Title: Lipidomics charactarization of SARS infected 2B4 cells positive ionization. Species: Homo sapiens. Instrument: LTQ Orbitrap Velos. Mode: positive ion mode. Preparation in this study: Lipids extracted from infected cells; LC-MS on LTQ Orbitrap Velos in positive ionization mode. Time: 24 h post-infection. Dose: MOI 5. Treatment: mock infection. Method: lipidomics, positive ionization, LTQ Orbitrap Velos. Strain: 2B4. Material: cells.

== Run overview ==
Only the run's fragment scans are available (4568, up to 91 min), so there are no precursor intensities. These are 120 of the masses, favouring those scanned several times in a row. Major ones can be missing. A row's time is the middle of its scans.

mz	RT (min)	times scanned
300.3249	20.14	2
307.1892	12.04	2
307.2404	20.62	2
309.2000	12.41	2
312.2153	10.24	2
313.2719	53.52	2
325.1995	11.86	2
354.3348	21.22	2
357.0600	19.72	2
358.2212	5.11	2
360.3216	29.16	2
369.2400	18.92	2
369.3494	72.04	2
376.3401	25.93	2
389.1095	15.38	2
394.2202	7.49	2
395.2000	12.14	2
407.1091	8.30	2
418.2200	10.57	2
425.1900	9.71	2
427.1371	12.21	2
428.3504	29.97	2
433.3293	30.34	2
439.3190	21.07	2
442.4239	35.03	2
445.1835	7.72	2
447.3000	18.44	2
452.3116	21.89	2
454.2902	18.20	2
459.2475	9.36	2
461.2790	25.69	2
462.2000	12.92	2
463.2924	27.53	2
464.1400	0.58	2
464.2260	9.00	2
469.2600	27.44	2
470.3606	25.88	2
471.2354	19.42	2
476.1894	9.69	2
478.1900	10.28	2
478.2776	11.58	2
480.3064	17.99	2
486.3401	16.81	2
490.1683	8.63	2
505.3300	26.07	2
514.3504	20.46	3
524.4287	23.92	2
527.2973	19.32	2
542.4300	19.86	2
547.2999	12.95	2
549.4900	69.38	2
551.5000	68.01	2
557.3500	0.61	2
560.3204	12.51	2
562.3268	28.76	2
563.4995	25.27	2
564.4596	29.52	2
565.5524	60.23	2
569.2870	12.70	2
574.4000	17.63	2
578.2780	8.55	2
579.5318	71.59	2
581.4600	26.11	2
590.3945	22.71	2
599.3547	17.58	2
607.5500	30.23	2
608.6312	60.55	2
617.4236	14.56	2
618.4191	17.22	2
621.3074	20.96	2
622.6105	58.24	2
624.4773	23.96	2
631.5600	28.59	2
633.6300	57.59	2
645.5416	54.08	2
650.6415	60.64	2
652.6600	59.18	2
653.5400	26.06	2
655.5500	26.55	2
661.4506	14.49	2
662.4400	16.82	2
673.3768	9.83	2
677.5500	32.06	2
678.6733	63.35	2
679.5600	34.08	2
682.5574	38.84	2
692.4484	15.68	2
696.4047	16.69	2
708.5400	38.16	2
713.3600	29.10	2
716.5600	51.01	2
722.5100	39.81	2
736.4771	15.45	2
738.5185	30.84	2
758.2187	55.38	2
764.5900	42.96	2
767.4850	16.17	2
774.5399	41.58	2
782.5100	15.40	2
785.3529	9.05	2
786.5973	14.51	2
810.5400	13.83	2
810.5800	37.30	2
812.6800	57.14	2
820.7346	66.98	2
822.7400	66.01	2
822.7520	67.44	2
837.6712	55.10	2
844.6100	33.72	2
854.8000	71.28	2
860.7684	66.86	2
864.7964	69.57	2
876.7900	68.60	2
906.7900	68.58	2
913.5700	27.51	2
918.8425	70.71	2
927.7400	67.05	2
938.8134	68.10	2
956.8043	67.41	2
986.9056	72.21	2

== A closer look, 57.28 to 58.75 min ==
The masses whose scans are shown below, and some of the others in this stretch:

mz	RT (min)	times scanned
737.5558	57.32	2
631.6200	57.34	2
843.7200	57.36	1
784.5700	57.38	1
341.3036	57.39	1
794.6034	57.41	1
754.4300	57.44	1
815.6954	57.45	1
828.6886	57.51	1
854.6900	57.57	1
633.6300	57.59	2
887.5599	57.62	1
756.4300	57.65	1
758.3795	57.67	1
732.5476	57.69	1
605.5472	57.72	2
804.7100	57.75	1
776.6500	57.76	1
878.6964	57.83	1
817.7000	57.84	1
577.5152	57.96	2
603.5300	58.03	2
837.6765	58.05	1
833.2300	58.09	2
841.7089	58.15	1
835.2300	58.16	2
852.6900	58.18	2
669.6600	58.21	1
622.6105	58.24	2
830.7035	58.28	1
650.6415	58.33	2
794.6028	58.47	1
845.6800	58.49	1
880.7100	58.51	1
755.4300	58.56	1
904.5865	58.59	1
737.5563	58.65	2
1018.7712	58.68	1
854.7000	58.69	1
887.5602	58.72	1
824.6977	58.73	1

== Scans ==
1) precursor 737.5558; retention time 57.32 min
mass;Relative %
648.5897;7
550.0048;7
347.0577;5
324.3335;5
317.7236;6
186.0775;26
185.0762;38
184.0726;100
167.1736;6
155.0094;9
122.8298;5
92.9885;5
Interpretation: Likely the lipid SM 37:5;O2 (C42H77N2O6P, [M+H]+). Estimated probability 0.75.
Fragment ions: m/z 155.0094 C3H8O5P+; m/z 184.0726 C5H15NO4P+

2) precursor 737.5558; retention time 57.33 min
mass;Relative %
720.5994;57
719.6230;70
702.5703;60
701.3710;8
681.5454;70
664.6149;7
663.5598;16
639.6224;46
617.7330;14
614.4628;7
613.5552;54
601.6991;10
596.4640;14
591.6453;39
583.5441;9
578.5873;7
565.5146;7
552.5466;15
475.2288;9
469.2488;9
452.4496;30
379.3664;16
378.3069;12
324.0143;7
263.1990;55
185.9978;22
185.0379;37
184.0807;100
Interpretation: Best ion formula, uncertain: C42H78N2O6P+. A better scan would help confirm this.

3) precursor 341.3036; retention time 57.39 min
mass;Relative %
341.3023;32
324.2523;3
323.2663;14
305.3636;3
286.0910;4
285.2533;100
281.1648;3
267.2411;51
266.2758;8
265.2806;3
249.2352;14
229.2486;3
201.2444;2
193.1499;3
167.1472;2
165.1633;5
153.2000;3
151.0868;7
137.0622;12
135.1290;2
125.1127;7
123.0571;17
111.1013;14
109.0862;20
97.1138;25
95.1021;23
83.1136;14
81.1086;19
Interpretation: Best ion formula, uncertain: C21H41O3+. A better scan would help confirm this. Some main peaks are unassigned, so the spectrum may be mixed.

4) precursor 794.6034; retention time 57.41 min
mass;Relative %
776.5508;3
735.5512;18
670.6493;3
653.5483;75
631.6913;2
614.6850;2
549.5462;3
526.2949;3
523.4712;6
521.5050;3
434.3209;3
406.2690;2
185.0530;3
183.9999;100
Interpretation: Best ion formula, uncertain: C46H85NO7P+. A better scan would help confirm this. Estimated probability 0.72.
Fragment ions: m/z 183.9999 C3H7NO6P+; m/z 523.4712 C33H63O4+; m/z 735.5512 C43H78NO6P+•

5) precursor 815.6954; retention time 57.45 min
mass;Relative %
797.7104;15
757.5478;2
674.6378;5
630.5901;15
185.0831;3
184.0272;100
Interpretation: Tentatively the lipid SM 42:1;O2 (C47H95N2O6P, [M+H]+). A better scan would help confirm this. Estimated probability 0.58.
Fragment ions: m/z 184.0272 C8H9O3P+•; m/z 630.5901 C38H81NO3P+

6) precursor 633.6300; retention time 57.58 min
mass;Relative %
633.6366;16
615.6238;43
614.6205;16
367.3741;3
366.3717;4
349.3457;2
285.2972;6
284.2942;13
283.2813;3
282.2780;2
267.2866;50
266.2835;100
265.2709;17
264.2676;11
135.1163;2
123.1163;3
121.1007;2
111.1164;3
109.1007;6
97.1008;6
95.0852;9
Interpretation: By mass alone: 109.1007 C8H13+, 97.1008 C7H13+, 95.0852 C7H11+.

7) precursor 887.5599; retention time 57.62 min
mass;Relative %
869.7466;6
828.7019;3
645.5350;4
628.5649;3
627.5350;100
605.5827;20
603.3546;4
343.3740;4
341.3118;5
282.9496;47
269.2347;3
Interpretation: Likely the lipid PI 38:4 (C47H83O13P, [M+H]+). A better scan would help confirm this. Estimated probability 0.71.
Fragment ions: m/z 605.5827 C40H77O3+; m/z 627.5350 C41H71O4+

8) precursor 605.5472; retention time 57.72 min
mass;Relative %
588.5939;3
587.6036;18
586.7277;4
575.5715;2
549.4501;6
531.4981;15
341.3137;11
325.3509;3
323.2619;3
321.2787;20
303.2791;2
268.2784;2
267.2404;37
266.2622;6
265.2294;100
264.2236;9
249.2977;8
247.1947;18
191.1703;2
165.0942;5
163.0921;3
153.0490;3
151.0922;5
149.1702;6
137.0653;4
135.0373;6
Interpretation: The ion is C39H73O4+. A better scan would help confirm this.

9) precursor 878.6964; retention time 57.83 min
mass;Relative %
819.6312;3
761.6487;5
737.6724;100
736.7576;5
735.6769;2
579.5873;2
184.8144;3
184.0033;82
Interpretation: Best ion formula, uncertain: C52H97NO7P+. A better scan would help confirm this. Estimated probability 0.70.

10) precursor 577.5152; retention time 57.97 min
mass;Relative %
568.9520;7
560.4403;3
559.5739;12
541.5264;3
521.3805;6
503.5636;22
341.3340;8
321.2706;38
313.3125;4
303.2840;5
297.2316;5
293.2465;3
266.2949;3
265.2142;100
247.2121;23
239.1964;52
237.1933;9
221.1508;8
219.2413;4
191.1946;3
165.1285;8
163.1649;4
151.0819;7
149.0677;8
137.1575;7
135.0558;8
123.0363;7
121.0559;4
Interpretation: Best ion formula, uncertain: C37H69O4+. A better scan would help confirm this.

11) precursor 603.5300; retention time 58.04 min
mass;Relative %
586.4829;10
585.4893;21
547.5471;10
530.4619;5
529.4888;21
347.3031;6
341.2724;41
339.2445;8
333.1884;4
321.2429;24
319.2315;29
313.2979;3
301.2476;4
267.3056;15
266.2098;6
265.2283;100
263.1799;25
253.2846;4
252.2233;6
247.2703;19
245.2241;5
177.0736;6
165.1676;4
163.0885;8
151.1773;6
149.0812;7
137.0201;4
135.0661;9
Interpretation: The ion is C39H71O4+. A better scan would help confirm this.

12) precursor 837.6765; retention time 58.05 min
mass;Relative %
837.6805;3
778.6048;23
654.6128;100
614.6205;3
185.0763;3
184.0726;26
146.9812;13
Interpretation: Likely the lipid SM 42:1;O2 (C47H95N2O6P, [M+Na]+). Estimated probability 0.81.
Fragment ions: m/z 146.9812 C2H5NaO4P+; m/z 654.6128 C42H81NNaO2+; m/z 778.6048 C44H86NNaO6P+; m/z 837.6805 C47H95N2NaO6P+ precursor

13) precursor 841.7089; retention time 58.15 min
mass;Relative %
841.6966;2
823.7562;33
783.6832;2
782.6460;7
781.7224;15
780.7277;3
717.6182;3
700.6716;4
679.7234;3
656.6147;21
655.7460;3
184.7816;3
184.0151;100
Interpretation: Tentatively the lipid SM 44:2;O2 (C49H97N2O6P, [M+H]+). A better scan would help confirm this. Estimated probability 0.61.
Fragment ions: m/z 184.0151 C7H7NO3P+; m/z 700.6716 C43H91NO3P+

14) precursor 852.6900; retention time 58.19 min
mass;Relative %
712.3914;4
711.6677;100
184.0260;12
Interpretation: Tentatively the lipid HexCer 42:0;O3 (C48H95NO9, [M+Na]+). This ion alone may not settle the call. Estimated probability 0.60.

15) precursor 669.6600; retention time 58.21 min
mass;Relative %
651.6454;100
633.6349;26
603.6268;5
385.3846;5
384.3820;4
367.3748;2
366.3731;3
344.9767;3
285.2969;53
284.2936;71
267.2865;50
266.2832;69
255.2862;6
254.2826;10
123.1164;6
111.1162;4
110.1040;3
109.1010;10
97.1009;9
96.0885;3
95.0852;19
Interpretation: By mass alone: 123.1164 C9H15+, 109.1010 C8H13+, 97.1009 C7H13+, 95.0852 C7H11+.

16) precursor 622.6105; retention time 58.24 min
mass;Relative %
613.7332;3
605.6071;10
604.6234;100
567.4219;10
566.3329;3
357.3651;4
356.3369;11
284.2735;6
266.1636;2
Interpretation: The ion is C40H80NO3+. A better scan would help confirm this.

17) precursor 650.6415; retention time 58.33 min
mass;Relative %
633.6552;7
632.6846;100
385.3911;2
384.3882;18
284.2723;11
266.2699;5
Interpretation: Best ion formula, uncertain: C42H84NO3+. A better scan would help confirm this.

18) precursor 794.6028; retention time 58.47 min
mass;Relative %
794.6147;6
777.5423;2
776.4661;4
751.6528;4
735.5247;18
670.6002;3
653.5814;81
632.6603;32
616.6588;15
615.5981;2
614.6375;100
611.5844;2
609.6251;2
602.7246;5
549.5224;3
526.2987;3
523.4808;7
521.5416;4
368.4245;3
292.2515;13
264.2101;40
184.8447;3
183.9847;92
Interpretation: The ion is C46H85NO7P+. A better scan would help confirm this.

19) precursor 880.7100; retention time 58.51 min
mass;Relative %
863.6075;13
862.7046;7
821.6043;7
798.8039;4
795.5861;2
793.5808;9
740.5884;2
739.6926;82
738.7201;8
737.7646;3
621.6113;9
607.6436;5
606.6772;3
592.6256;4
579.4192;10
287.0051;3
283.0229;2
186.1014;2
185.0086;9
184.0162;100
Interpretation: Best ion formula, uncertain: C52H99NO7P+.

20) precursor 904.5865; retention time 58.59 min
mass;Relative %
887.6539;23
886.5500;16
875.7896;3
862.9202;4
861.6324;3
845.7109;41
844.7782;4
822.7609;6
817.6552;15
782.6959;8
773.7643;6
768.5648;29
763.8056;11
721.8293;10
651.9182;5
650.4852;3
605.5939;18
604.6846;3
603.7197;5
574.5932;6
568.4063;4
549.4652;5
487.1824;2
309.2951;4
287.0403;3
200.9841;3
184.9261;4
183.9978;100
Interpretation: Best ion formula, uncertain: C47H87NO13P+. A better scan would help confirm this. Some main peaks are unassigned, so the spectrum may be mixed.

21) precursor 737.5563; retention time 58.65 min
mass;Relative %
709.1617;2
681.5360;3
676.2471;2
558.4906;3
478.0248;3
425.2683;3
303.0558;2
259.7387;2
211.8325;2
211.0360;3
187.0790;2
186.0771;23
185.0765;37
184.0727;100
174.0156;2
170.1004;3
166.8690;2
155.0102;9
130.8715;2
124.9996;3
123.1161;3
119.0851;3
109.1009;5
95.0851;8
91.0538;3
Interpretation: Likely the lipid SM 37:5;O2 (C42H77N2O6P, [M+H]+). Estimated probability 0.76.
Fragment ions: m/z 95.0851 C7H11+; m/z 109.1009 C8H13+; m/z 155.0102 C3H8O5P+; m/z 184.0727 C5H15NO4P+

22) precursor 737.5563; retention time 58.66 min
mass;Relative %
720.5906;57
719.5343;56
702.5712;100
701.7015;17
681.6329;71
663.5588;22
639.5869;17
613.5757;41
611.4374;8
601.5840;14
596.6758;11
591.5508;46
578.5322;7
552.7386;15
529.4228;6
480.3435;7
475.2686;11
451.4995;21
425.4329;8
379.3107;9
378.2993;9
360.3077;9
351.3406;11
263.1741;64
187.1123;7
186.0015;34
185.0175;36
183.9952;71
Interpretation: Best ion formula, uncertain: C42H78N2O6P+. A better scan would help confirm this.

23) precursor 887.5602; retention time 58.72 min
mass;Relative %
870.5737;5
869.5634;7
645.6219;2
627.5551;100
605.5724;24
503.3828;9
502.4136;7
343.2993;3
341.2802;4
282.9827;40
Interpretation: Best ion formula, uncertain: C45H85NaO13P+. A better scan would help confirm this. Estimated probability 0.64.
Fragment ions: m/z 341.2802 C22H38NaO+; m/z 627.5551 C38H75O6+

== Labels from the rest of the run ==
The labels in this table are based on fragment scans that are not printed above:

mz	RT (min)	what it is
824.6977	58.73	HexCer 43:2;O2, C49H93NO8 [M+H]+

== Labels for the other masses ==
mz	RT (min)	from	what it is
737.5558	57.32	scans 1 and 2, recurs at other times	likely SM 37:5;O2, C42H77N2O6P [M+H]+ (perhaps background, or a peak's tail)
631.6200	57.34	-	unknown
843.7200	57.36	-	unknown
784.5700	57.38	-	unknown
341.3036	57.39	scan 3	tentatively C21H41O3+ (the spectrum may be mixed)
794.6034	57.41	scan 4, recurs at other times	tentatively C46H85NO7P+ (perhaps background, or a peak's tail)
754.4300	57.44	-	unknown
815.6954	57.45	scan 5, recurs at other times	tentatively SM 42:1;O2, C47H95N2O6P [M+H]+ (perhaps background, or a peak's tail)
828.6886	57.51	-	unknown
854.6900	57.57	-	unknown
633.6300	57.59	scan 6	unknown
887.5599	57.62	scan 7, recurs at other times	likely PI 38:4, C47H83O13P [M+H]+ (perhaps background, or a peak's tail)
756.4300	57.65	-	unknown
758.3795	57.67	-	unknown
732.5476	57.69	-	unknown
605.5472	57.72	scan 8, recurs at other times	probably C39H73O4+ (perhaps background, or a peak's tail)
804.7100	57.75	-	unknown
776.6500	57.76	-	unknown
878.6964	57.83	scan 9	tentatively C52H97NO7P+
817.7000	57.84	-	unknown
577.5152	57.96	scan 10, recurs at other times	tentatively C37H69O4+ (perhaps background, or a peak's tail)
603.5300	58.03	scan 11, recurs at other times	probably C39H71O4+ (perhaps background, or a peak's tail)
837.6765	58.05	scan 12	likely SM 42:1;O2, C47H95N2O6P [M+Na]+
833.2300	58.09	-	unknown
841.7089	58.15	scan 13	tentatively SM 44:2;O2, C49H97N2O6P [M+H]+
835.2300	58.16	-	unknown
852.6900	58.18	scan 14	tentatively HexCer 42:0;O3, C48H95NO9 [M+Na]+
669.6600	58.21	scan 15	unknown
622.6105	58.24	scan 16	probably C40H80NO3+
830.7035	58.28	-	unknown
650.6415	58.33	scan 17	tentatively C42H84NO3+
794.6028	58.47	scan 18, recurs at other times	probably C46H85NO7P+ (perhaps background, or a peak's tail)
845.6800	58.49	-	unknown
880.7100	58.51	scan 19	tentatively C52H99NO7P+
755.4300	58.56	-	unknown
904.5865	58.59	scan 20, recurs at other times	tentatively C47H87NO13P+ (the spectrum may be mixed) (perhaps background, or a peak's tail)
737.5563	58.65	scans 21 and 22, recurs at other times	likely SM 37:5;O2, C42H77N2O6P [M+H]+ (perhaps background, or a peak's tail)
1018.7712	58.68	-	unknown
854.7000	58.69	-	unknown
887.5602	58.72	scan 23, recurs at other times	tentatively C45H85NaO13P+ (perhaps background, or a peak's tail)